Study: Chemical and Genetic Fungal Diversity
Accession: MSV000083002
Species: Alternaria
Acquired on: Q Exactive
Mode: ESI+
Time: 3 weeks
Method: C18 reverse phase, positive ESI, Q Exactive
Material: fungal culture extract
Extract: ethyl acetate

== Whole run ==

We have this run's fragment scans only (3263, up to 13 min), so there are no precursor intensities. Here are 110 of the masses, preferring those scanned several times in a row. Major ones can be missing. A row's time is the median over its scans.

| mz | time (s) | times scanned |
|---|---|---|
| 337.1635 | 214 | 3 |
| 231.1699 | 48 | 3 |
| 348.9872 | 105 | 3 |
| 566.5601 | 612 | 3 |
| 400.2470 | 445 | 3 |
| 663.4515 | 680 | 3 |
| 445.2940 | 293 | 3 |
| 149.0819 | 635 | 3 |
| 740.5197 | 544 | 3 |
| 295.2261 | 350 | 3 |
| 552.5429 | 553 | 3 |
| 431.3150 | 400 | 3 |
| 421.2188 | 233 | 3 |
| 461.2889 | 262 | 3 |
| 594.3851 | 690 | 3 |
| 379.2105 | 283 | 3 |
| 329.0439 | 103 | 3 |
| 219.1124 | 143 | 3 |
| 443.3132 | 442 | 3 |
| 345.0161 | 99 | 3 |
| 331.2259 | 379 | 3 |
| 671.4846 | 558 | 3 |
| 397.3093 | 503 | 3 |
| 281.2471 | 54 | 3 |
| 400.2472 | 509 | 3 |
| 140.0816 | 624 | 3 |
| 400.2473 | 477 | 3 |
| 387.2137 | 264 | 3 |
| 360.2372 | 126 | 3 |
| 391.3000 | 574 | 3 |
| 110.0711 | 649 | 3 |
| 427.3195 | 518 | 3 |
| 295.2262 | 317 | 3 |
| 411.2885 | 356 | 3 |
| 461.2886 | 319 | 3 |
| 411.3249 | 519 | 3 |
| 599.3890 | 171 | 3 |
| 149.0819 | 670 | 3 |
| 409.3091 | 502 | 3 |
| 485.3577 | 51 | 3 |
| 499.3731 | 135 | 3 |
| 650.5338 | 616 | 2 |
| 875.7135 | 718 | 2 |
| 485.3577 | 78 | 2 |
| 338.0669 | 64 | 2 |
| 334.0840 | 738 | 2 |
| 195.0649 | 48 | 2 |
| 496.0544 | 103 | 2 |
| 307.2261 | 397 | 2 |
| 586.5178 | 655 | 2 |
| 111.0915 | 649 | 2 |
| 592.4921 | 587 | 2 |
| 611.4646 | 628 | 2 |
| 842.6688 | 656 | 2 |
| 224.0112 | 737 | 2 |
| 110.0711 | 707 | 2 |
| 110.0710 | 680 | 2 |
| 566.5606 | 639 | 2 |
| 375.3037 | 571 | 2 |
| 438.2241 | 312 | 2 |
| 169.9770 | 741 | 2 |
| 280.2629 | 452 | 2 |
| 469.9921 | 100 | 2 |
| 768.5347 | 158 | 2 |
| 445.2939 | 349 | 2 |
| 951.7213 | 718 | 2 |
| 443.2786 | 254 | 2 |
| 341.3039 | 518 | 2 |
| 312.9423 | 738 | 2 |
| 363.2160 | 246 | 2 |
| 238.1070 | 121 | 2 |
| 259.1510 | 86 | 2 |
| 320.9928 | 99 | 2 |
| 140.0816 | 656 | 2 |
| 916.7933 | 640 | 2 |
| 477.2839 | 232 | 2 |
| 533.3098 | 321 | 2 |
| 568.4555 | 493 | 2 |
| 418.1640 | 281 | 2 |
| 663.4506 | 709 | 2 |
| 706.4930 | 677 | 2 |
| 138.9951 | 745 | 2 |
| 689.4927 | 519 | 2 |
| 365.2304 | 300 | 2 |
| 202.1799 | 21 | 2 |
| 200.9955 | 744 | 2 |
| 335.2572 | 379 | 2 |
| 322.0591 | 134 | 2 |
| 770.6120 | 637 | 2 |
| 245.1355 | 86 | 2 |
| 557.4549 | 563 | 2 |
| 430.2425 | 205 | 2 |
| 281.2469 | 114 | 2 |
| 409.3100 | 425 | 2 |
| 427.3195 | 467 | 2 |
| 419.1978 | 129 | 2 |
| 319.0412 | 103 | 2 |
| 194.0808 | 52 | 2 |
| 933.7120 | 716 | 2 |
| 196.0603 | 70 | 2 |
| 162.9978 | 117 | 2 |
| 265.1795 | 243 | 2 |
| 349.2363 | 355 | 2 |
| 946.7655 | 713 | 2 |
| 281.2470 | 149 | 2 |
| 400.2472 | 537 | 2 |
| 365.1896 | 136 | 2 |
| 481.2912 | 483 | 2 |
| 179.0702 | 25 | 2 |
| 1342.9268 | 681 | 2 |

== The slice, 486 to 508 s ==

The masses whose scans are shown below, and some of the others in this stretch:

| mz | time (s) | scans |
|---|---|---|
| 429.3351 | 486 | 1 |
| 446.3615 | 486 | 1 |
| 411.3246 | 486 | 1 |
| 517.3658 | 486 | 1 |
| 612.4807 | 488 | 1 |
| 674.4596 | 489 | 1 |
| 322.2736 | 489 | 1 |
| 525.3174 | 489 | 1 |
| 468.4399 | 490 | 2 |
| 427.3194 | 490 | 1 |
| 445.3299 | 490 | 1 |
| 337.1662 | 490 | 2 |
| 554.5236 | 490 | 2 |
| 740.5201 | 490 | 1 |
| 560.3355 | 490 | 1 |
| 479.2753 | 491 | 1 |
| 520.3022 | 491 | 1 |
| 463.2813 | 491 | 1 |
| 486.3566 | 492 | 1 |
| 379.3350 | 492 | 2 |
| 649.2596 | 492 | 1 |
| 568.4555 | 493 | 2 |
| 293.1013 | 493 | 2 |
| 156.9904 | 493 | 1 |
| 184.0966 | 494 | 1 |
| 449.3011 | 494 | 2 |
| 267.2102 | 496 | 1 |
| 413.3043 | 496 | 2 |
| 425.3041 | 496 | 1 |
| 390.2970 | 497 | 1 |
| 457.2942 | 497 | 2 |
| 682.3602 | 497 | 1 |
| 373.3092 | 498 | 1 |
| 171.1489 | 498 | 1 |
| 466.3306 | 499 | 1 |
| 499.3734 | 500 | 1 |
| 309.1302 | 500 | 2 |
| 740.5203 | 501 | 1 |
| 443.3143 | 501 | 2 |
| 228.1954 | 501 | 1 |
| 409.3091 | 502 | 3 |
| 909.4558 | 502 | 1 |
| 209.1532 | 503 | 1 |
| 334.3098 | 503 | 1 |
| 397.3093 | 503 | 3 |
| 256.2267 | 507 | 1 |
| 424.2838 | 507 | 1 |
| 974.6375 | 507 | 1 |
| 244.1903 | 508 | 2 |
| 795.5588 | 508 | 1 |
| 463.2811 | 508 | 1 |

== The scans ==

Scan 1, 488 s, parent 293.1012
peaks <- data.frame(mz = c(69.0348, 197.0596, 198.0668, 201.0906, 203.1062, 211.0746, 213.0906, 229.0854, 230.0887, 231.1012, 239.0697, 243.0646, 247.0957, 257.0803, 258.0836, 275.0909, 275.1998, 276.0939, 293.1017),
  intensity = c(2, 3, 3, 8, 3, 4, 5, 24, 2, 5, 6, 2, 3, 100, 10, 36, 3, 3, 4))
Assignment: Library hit: Altenuene; C15H16O6; [M+H]+; COc1cc(O)c2c(c1)C1=CC(O)C(O)CC1(C)OC2=O. Class: Organoheterocyclic compounds > Benzopyrans.
Peak formulas, by exact mass:
293.1017 C15H17O6+ precursor
275.0909 C15H15O5+ (H2O lost)
257.0803 C15H13O4+ (2 H2O lost)
247.0957 C14H15O4+ (CH2O2 lost)
239.0697 C15H11O3+ (3 H2O lost)
231.1012 C14H15O3+ (CH2O3 lost)
229.0854 C14H13O3+ (CH2O2 + H2O lost)
213.0906 C14H13O2+ (CH4O4 lost)
211.0746 C14H11O2+
203.1062 C13H15O2+ (C2H2O4 lost)
201.0906 C13H13O2+ (C2H4O4 lost)
197.0596 C13H9O2+

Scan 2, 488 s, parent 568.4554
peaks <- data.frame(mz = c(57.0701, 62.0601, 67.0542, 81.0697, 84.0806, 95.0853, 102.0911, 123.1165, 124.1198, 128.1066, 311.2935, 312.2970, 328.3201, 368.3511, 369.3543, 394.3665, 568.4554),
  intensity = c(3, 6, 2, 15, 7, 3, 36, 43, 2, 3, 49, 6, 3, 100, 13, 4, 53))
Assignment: C33H62NO6+; most likely C33H61NO6 as [M+H]+. No structure assigned. Likely class: Fatty Acyls.
Peak formulas, by exact mass:
568.4554 C33H62NO6+ precursor
394.3665 C25H48NO2+
368.3511 C23H46NO2+
311.2935 C20H39O2+
123.1165 C9H15+
102.0911 C5H12NO+
84.0806 C5H10N+
81.0697 C6H9+
62.0601 C2H8NO+
Chance of each structure for C33H61NO6 [M+H]+:
CCCCCCCCCCCCCCCCCC(=O)OCCN1C(C)(C)CC(OC(=O)CCC(=O)O)CC1(C)C (in silico), p=0.22
something else, p=0.78

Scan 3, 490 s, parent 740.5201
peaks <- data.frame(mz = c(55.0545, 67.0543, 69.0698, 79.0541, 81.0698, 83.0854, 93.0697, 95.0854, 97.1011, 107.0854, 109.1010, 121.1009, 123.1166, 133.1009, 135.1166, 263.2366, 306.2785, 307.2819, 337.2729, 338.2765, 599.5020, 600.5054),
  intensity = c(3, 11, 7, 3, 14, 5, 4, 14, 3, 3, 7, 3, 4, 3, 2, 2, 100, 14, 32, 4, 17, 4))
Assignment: C41H75NO8P+; most likely C41H74NO8P as [M+H]+. No structure assigned. Likely class: Glycerophospholipids.
Peak formulas, by exact mass:
599.5020 C39H67O4+
337.2729 C21H37O3+
306.2785 C20H36NO+
109.1010 C8H13+
95.0854 C7H11+
93.0697 C7H9+
83.0854 C6H11+
81.0698 C6H9+
69.0698 C5H9+
67.0543 C5H7+

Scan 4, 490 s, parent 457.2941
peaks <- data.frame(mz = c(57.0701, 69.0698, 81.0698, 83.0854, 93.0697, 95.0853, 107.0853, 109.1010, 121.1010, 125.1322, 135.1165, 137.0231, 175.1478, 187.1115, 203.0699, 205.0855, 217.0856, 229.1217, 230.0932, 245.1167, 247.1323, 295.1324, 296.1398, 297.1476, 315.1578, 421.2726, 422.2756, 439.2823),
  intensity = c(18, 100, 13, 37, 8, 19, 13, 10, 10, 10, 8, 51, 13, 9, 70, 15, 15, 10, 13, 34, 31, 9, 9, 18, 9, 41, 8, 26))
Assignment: The ion is C28H41O5+.
Peak formulas, by exact mass:
439.2823 C28H39O4+ (H2O lost)
421.2726 C28H37O3+ (2 H2O lost)
315.1578 C19H23O4+
297.1476 C19H21O3+
247.1323 C15H19O3+
245.1167 C15H17O3+
230.0932 C14H14O3+•
229.1217 C15H17O2+
217.0856 C13H13O3+
205.0855 C12H13O3+
203.0699 C12H11O3+
187.1115 C13H15O+
175.1478 C13H19+
137.0231 C7H5O3+
135.1165 C10H15+
125.1322 C9H17+
109.1010 C8H13+
107.0853 C8H11+
95.0853 C7H11+
93.0697 C7H9+
83.0854 C6H11+
81.0698 C6H9+
69.0698 C5H9+
57.0701 C4H9+

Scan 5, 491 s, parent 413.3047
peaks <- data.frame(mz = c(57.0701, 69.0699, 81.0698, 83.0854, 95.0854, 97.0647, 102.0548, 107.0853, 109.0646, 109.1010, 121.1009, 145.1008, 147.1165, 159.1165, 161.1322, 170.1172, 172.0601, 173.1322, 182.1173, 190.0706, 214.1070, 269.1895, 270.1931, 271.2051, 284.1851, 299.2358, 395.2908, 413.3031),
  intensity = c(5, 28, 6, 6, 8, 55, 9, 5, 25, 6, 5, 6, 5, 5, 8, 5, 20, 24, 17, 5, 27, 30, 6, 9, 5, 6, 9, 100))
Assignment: Best ion formula, uncertain: C27H41O3+.
Peak formulas, by exact mass:
413.3031 C27H41O3+ precursor
299.2358 C21H31O+
271.2051 C19H27O+
269.1895 C19H25O+
173.1322 C13H17+
161.1322 C12H17+
159.1165 C12H15+
147.1165 C11H15+
145.1008 C11H13+
109.1010 C8H13+
109.0646 C7H9O+
107.0853 C8H11+
97.0647 C6H9O+
95.0854 C7H11+
83.0854 C6H11+
81.0698 C6H9+
69.0699 C5H9+
57.0701 C4H9+
Chance of each structure for C27H40O3 [M+H]+:
spirost-4-en-3-one, CC1CCC2(OC1)OC1CC3C4CCC5=CC(=O)CCC5(C)C4CCC3(C)C1C2C, p=0.44
something else, p=0.56

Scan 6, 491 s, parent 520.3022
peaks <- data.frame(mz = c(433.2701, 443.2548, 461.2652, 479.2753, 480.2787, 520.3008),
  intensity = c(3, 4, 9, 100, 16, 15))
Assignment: Tentative formulas, best first: C25H47NO8P+ 0.41.

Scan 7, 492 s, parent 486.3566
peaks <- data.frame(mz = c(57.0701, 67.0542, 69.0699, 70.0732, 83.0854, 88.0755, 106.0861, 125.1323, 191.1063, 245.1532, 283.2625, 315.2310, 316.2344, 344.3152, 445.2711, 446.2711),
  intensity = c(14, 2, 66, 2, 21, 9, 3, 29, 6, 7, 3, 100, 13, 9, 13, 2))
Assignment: Best ion formula, uncertain: C30H48NO4+.
Peak formulas, by exact mass:
344.3152 C20H42NO3+
315.2310 C21H31O2+
245.1532 C16H21O2+
191.1063 C12H15O2+
125.1323 C9H17+
83.0854 C6H11+
69.0699 C5H9+
57.0701 C4H9+

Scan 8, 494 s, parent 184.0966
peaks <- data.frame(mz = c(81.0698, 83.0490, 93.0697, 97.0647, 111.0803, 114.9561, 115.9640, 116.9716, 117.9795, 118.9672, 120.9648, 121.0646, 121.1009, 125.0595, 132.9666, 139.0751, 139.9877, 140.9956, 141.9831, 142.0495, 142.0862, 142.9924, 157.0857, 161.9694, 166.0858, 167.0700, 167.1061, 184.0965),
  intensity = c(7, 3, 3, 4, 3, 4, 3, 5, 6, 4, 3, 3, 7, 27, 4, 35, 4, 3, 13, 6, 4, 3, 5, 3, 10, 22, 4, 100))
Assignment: The ion is C9H14NO3+.
Peak formulas, by exact mass:
184.0965 C9H14NO3+ precursor
167.0700 C9H11O3+ (NH3 lost)
166.0858 C9H12NO2+ (H2O lost)
157.0857 C8H13O3+ (HCN lost)
142.0862 C7H12NO2+ (C2H2O lost)
142.0495 C6H8NO3+ (C3H6 lost)
139.0751 C8H11O2+ (CH3NO lost)
125.0595 C7H9O2+ (C2H5NO lost)
121.0646 C8H9O+ (CH5NO2 lost)
111.0803 C7H11O+ (C2H3NO2 lost)
97.0647 C6H9O+ (C3H5NO2 lost)
93.0697 C7H9+ (C2H5NO3 lost)
83.0490 C5H7O+
81.0698 C6H9+
Chance of each structure for C9H13NO3 [M+H]+:
3-Aipta, CC(=O)C1=C(O)C(C(C)C)NC1=O, p=0.10
something else, p=0.90

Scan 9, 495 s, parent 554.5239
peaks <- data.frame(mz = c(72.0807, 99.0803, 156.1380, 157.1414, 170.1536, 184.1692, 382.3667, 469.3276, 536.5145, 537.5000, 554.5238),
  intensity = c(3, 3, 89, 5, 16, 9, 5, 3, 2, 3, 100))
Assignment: Formula C33H67N3O3 ([M+H]+), rings plus double bonds: 2. No structure assigned.
Peak formulas, by exact mass:
554.5238 C33H68N3O3+ precursor
382.3667 C24H48NO2+
184.1692 C11H22NO+
170.1536 C10H20NO+
156.1380 C9H18NO+

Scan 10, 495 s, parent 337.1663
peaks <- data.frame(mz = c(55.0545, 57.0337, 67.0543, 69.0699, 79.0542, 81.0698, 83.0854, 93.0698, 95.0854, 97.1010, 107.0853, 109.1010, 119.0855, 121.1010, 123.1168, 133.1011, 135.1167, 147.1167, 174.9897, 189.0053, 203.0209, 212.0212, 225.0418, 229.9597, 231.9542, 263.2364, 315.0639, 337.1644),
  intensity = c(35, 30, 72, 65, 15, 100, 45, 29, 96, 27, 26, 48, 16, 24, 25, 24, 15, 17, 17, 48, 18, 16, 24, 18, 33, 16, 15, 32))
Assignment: Likely nickel adduct ion: NiC18H31O2+. A better scan would help confirm this.

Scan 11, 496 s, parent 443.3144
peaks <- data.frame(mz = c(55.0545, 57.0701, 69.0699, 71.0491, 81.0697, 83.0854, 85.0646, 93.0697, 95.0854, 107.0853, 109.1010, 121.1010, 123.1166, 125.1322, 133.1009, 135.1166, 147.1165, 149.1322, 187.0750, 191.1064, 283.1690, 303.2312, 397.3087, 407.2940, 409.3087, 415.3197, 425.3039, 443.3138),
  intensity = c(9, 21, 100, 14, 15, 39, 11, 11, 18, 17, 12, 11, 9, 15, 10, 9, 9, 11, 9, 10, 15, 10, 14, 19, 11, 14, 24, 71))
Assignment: The ion is C28H43O4+.
Peak formulas, by exact mass:
443.3138 C28H43O4+ precursor
425.3039 C28H41O3+ (H2O lost)
415.3197 C27H43O3+ (CO lost)
407.2940 C28H39O2+ (2 H2O lost)
397.3087 C27H41O2+ (CH2O2 lost)
303.2312 C20H31O2+
283.1690 C19H23O2+
191.1064 C12H15O2+
187.0750 C12H11O2+
149.1322 C11H17+
147.1165 C11H15+
135.1166 C10H15+
133.1009 C10H13+
125.1322 C9H17+
123.1166 C9H15+
109.1010 C8H13+
107.0853 C8H11+
95.0854 C7H11+
93.0697 C7H9+
85.0646 C5H9O+
83.0854 C6H11+
81.0697 C6H9+
71.0491 C4H7O+
69.0699 C5H9+
57.0701 C4H9+
55.0545 C4H7+

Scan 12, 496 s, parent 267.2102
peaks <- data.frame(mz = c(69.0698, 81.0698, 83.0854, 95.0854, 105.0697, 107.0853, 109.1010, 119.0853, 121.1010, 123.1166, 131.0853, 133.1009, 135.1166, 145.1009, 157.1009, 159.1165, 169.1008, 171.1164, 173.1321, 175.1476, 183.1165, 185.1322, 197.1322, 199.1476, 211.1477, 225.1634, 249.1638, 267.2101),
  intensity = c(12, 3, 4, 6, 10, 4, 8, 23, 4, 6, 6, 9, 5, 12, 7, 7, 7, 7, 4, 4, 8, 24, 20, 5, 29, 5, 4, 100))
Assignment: The ion is C20H27+.
Peak formulas, by exact mass:
267.2101 C20H27+ precursor
225.1634 C17H21+ (C3H6 lost)
211.1477 C16H19+ (C4H8 lost)
199.1476 C15H19+ (C5H8 lost)
197.1322 C15H17+ (C5H10 lost)
185.1322 C14H17+ (C6H10 lost)
183.1165 C14H15+ (C6H12 lost)
175.1476 C13H19+ (C7H8 lost)
173.1321 C13H17+ (C7H10 lost)
171.1164 C13H15+ (C7H12 lost)
169.1008 C13H13+ (C7H14 lost)
159.1165 C12H15+
157.1009 C12H13+
145.1009 C11H13+
135.1166 C10H15+
133.1009 C10H13+
131.0853 C10H11+
123.1166 C9H15+
119.0853 C9H11+
109.1010 C8H13+
107.0853 C8H11+
105.0697 C8H9+
95.0854 C7H11+
83.0854 C6H11+
81.0698 C6H9+
69.0698 C5H9+

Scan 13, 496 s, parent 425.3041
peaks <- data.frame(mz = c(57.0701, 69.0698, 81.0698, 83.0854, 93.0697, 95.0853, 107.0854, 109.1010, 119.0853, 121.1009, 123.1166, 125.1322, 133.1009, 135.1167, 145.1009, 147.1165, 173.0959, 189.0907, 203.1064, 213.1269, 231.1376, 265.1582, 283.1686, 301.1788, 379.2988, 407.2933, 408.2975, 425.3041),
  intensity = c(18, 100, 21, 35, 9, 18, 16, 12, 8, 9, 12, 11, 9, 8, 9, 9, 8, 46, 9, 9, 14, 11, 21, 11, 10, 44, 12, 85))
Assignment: The ion is C28H41O3+.
Peak formulas, by exact mass:
425.3041 C28H41O3+ precursor
407.2933 C28H39O2+ (H2O lost)
379.2988 C27H39O+ (CH2O2 lost)
301.1788 C19H25O3+
283.1686 C19H23O2+
265.1582 C19H21O+
231.1376 C15H19O2+
213.1269 C15H17O+
203.1064 C13H15O2+
189.0907 C12H13O2+
173.0959 C12H13O+
147.1165 C11H15+
145.1009 C11H13+
135.1167 C10H15+
133.1009 C10H13+
125.1322 C9H17+
123.1166 C9H15+
119.0853 C9H11+
109.1010 C8H13+
107.0854 C8H11+
95.0853 C7H11+
93.0697 C7H9+
83.0854 C6H11+
81.0698 C6H9+
69.0698 C5H9+
57.0701 C4H9+

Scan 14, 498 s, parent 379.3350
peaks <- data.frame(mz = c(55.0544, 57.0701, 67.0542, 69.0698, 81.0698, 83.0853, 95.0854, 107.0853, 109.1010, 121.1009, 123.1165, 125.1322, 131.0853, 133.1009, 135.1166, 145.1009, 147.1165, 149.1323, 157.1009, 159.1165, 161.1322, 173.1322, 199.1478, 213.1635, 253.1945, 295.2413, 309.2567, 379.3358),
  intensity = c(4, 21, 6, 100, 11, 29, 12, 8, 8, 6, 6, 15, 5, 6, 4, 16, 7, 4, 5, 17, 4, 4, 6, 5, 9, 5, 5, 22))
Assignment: The ion is C28H43+. Likely class: Steroids and steroid derivatives.
Peak formulas, by exact mass:
379.3358 C28H43+ precursor
309.2567 C23H33+ (C5H10 lost)
295.2413 C22H31+ (C6H12 lost)
253.1945 C19H25+
213.1635 C16H21+
199.1478 C15H19+
173.1322 C13H17+
161.1322 C12H17+
159.1165 C12H15+
157.1009 C12H13+
147.1165 C11H15+
145.1009 C11H13+
133.1009 C10H13+
131.0853 C10H11+
125.1322 C9H17+
123.1165 C9H15+
109.1010 C8H13+
107.0853 C8H11+
95.0854 C7H11+
83.0853 C6H11+
81.0698 C6H9+
69.0698 C5H9+
67.0542 C5H7+
57.0701 C4H9+
55.0544 C4H7+
Chance of each structure:
Ergosterol, CC(C)C(C)C=CC(C)C1CCC2C3=CC=C4CC(O)CCC4(C)C3CCC21C as [M+H-H2O]+, p=0.26
CC(C)C(C)C=CC(C)C1CCC2C3C(O)C=C4CC(O)CCC4(C)C3CCC12C as [M+H-2H2O]+, p=0.08
CC1=C(C=CC2=CCCC3(C)C2CCC3C(C)C=CC(C)C(C)C)CC(O)CC1 as [M+H-H2O]+, p=0.04
ergosta-7,22-diene-3beta,6beta-diol, CC(C)C(C)C=CC(C)C1CCC2C3=CC(O)C4CC(O)CCC4(C)C3CCC21C as [M+H-2H2O]+, p=0.03
something else, p=0.59

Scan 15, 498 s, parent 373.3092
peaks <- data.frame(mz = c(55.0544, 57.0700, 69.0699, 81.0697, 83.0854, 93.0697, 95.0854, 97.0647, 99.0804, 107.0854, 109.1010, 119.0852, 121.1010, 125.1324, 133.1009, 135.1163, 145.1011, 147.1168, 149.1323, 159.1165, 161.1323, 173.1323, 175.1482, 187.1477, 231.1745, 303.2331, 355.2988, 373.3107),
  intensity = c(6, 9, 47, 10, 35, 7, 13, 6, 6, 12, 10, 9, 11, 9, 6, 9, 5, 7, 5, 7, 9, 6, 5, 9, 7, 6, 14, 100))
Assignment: The ion is C25H41O2+.
Peak formulas, by exact mass:
373.3107 C25H41O2+ precursor
355.2988 C25H39O+ (H2O lost)
231.1745 C16H23O+
187.1477 C14H19+
175.1482 C13H19+
173.1323 C13H17+
161.1323 C12H17+
159.1165 C12H15+
149.1323 C11H17+
147.1168 C11H15+
145.1011 C11H13+
135.1163 C10H15+
133.1009 C10H13+
125.1324 C9H17+
119.0852 C9H11+
109.1010 C8H13+
107.0854 C8H11+
99.0804 C6H11O+
97.0647 C6H9O+
95.0854 C7H11+
93.0697 C7H9+
83.0854 C6H11+
81.0697 C6H9+
69.0699 C5H9+
57.0700 C4H9+
55.0544 C4H7+

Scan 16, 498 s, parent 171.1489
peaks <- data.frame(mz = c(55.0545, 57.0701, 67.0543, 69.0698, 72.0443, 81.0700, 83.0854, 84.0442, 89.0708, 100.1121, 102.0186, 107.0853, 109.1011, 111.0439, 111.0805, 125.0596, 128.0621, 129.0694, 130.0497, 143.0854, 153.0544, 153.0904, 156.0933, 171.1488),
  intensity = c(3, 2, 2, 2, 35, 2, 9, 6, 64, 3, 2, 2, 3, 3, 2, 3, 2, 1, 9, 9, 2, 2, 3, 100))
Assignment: Tentatively 3-Cyclohexyl-1,1-dimethylurea, CN(C)C(=O)NC1CCCCC1 (C9H18N2O, [M+H]+).
Peak formulas, by exact mass:
171.1488 C9H19N2O+ precursor
109.1011 C8H13+ (CH6N2O lost)
100.1121 C6H14N+ (C3H5NO lost)
89.0708 C3H9N2O+ (C6H10 lost)
84.0442 C4H6NO+ (C5H13N lost)
83.0854 C6H11+ (C3H8N2O lost)
72.0443 C3H6NO+ (C6H13N lost)
55.0545 C4H7+
Chance of each structure for C9H18N2O [M+H]+:
3-Cyclohexyl-1,1-dimethylurea, CN(C)C(=O)NC1CCCCC1, p=0.63
something else, p=0.37

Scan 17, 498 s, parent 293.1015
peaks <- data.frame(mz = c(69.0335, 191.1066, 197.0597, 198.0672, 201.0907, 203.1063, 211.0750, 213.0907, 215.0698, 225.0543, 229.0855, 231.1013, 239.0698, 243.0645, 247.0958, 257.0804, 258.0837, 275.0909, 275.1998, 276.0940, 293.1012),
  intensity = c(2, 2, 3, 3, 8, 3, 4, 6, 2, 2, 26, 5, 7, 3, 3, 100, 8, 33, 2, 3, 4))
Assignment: Altenuene, C15H16O6, [M+H]+, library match (level 2). SMILES COc1cc(O)c2c(c1)C1=CC(O)C(O)CC1(C)OC2=O. Class: Benzopyrans.
Peak formulas, by exact mass:
293.1012 C15H17O6+ precursor
275.0909 C15H15O5+ (H2O lost)
257.0804 C15H13O4+ (2 H2O lost)
239.0698 C15H11O3+ (3 H2O lost)
231.1013 C14H15O3+ (CH2O3 lost)
229.0855 C14H13O3+ (CH2O2 + H2O lost)
225.0543 C14H9O3+
215.0698 C13H11O3+ (C2H6O3 lost)
213.0907 C14H13O2+ (CH4O4 lost)
211.0750 C14H11O2+
203.1063 C13H15O2+ (C2H2O4 lost)
201.0907 C13H13O2+ (C2H4O4 lost)
197.0597 C13H9O2+
191.1066 C12H15O2+
69.0335 C4H5O+

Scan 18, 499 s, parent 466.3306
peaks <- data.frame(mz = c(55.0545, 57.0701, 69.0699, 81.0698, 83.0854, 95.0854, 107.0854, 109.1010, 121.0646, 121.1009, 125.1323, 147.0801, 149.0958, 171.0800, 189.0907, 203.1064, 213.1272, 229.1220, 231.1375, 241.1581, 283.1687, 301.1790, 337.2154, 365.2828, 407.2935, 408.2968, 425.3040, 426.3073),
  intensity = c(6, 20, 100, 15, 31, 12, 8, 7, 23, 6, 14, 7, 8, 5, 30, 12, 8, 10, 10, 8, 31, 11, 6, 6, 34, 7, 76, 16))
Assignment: Best ion formula, uncertain: C30H44NO3+. Another ion of the same compound would help confirm this.
Peak formulas, by exact mass:
425.3040 C28H41O3+ (C2H3N lost)
407.2935 C28H39O2+ (C2H5NO lost)
365.2828 C26H37O+
337.2154 C23H29O2+
301.1790 C19H25O3+
283.1687 C19H23O2+
241.1581 C17H21O+
231.1375 C15H19O2+
229.1220 C15H17O2+
213.1272 C15H17O+
203.1064 C13H15O2+
189.0907 C12H13O2+
171.0800 C12H11O+
149.0958 C10H13O+
147.0801 C10H11O+
125.1323 C9H17+
121.0646 C8H9O+
109.1010 C8H13+
107.0854 C8H11+
95.0854 C7H11+
83.0854 C6H11+
81.0698 C6H9+
69.0699 C5H9+
57.0701 C4H9+
55.0545 C4H7+

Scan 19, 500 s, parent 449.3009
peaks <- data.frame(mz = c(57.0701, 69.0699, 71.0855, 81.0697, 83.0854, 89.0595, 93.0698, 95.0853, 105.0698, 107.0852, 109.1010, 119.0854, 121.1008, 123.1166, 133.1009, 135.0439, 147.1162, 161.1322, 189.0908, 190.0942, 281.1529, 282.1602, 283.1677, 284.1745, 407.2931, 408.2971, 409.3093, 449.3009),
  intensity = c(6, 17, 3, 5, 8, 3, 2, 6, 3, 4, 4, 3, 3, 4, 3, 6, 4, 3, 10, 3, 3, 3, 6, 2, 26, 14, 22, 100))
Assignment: Best ion formula, uncertain: C28H42NaO3+. Another ion of the same compound would help confirm this.
Peak formulas, by exact mass:
449.3009 C28H42NaO3+ precursor
409.3093 C28H41O2+ (HNaO lost)
407.2931 C28H39O2+
282.1602 C19H22O2+•
281.1529 C19H21O2+
189.0908 C12H13O2+
161.1322 C12H17+
147.1162 C11H15+
135.0439 C8H7O2+
133.1009 C10H13+
123.1166 C9H15+
119.0854 C9H11+
109.1010 C8H13+
107.0852 C8H11+
105.0698 C8H9+
95.0853 C7H11+
93.0698 C7H9+
83.0854 C6H11+
81.0697 C6H9+
71.0855 C5H11+
69.0699 C5H9+
57.0701 C4H9+

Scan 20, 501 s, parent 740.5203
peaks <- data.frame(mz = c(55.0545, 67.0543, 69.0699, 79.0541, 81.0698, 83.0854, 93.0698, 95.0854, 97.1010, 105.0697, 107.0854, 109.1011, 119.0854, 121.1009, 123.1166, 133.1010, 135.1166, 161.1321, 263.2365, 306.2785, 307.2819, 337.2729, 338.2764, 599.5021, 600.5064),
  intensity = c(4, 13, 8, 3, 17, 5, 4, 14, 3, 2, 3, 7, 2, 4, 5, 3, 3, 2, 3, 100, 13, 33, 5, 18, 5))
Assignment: C41H75NO8P+; most likely C41H74NO8P as [M+H]+. No structure assigned. Likely class: Glycerophospholipids.
Peak formulas, by exact mass:
599.5021 C39H67O4+
337.2729 C21H37O3+
306.2785 C20H36NO+
123.1166 C9H15+
109.1011 C8H13+
95.0854 C7H11+
93.0698 C7H9+
83.0854 C6H11+
81.0698 C6H9+
69.0699 C5H9+
67.0543 C5H7+

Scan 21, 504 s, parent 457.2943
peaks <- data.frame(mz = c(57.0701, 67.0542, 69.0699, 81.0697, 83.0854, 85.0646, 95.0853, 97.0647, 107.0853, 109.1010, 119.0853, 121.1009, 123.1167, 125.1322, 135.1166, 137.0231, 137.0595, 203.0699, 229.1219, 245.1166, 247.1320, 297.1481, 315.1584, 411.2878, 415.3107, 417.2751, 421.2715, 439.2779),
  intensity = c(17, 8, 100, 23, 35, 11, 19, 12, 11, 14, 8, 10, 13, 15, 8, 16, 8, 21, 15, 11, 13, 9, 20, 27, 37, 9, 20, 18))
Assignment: C28H41O5+; most likely C28H40O5 as [M+H]+. No structure assigned.
Peak formulas, by exact mass:
411.2878 C27H39O3+ (CH2O2 lost)
315.1584 C19H23O4+
297.1481 C19H21O3+
247.1320 C15H19O3+
245.1166 C15H17O3+
229.1219 C15H17O2+
203.0699 C12H11O3+
137.0595 C8H9O2+
137.0231 C7H5O3+
135.1166 C10H15+
125.1322 C9H17+
123.1167 C9H15+
119.0853 C9H11+
109.1010 C8H13+
107.0853 C8H11+
97.0647 C6H9O+
95.0853 C7H11+
85.0646 C5H9O+
83.0854 C6H11+
81.0697 C6H9+
69.0699 C5H9+
67.0542 C5H7+
57.0701 C4H9+

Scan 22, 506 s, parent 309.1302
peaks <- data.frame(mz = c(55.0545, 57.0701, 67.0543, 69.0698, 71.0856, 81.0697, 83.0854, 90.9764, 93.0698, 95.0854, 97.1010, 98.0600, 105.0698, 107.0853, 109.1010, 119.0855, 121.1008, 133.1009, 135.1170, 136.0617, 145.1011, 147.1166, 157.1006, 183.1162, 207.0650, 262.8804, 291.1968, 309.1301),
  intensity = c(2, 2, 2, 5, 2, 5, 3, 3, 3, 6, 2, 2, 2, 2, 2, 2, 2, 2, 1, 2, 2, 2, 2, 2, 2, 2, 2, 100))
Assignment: C14H22NaO6+; most likely C14H22O6 as [M+Na]+. No structure assigned.
Peak formulas, by exact mass:
309.1301 C14H22NaO6+ precursor
207.0650 C11H11O4+
157.1006 C12H13+
147.1166 C11H15+
145.1011 C11H13+
135.1170 C10H15+
133.1009 C10H13+
119.0855 C9H11+
109.1010 C8H13+
107.0853 C8H11+
105.0698 C8H9+
97.1010 C7H13+
95.0854 C7H11+
93.0698 C7H9+
83.0854 C6H11+
81.0697 C6H9+
71.0856 C5H11+
69.0698 C5H9+
67.0543 C5H7+
57.0701 C4H9+
55.0545 C4H7+

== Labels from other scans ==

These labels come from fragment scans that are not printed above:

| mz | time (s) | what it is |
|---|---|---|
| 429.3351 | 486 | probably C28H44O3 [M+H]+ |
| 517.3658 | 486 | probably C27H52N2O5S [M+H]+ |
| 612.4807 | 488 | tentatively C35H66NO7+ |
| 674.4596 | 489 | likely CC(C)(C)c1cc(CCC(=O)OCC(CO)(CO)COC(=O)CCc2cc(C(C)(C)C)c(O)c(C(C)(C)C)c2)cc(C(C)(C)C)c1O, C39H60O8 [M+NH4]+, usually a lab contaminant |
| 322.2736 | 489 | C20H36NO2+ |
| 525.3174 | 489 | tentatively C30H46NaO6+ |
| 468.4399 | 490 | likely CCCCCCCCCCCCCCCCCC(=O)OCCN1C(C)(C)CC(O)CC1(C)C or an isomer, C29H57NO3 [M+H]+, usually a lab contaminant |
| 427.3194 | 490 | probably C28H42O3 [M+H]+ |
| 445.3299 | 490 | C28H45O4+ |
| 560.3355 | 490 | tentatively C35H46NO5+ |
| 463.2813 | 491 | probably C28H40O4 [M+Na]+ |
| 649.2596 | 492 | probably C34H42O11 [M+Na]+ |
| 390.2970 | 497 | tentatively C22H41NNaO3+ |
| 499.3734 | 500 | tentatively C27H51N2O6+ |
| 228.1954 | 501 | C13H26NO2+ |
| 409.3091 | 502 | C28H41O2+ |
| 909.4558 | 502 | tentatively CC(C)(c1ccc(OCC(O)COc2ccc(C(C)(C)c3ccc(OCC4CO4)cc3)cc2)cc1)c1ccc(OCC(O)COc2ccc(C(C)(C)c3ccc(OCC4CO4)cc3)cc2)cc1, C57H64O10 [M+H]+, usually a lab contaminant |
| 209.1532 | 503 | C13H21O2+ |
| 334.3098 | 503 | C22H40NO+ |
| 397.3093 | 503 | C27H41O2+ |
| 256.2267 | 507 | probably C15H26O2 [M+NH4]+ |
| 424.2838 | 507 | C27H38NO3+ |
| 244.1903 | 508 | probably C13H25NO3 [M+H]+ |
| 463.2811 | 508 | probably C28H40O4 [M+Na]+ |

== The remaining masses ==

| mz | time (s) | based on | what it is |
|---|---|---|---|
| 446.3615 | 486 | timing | probably [M+NH4]+ of the molecule that gives 429.3351 (C28H44O3) |
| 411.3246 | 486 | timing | probably [M+H-H2O]+ of the molecule that gives 429.3351 (C28H44O3) |
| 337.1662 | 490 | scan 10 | probably a nickel adduct ion |
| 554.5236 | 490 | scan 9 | probably C33H67N3O3 [M+H]+ |
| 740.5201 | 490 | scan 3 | probably C41H74NO8P [M+H]+ |
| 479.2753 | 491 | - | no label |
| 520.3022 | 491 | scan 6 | no label |
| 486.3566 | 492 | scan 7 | tentatively C30H48NO4+ |
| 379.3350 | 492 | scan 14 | C28H43+ |
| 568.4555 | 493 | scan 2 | probably C33H61NO6 [M+H]+ |
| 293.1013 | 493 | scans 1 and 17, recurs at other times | putatively Altenuene, C15H16O6 [M+H]+ (perhaps background, or a peak's tail) |
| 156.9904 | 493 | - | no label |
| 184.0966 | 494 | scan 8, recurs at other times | C9H14NO3+ (perhaps background, or a peak's tail) |
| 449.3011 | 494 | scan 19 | tentatively C28H42NaO3+ |
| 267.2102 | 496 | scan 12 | C20H27+ |
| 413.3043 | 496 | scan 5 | tentatively C27H41O3+ |
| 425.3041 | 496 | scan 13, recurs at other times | C28H41O3+ (perhaps background, or a peak's tail) |
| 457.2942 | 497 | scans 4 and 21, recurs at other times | probably C28H40O5 [M+H]+ (perhaps background, or a peak's tail) |
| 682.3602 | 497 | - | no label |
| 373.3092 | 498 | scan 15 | C25H41O2+ |
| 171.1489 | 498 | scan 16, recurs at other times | tentatively 3-Cyclohexyl-1,1-dimethylurea, C9H18N2O [M+H]+ (perhaps background, or a peak's tail) |
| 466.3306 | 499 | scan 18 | tentatively C30H44NO3+ |
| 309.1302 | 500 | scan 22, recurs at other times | probably C14H22O6 [M+Na]+ (perhaps background, or a peak's tail) |
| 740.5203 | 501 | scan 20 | probably C41H74NO8P [M+H]+ |
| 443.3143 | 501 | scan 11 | C28H43O4+ |
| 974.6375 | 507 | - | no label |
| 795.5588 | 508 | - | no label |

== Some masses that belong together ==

- At 486 s, 3 masses probably come from one molecule, C28H44O3: 429.3351 [M+H]+, 446.3615 [M+NH4]+ and 411.3246 [M+H-H2O]+.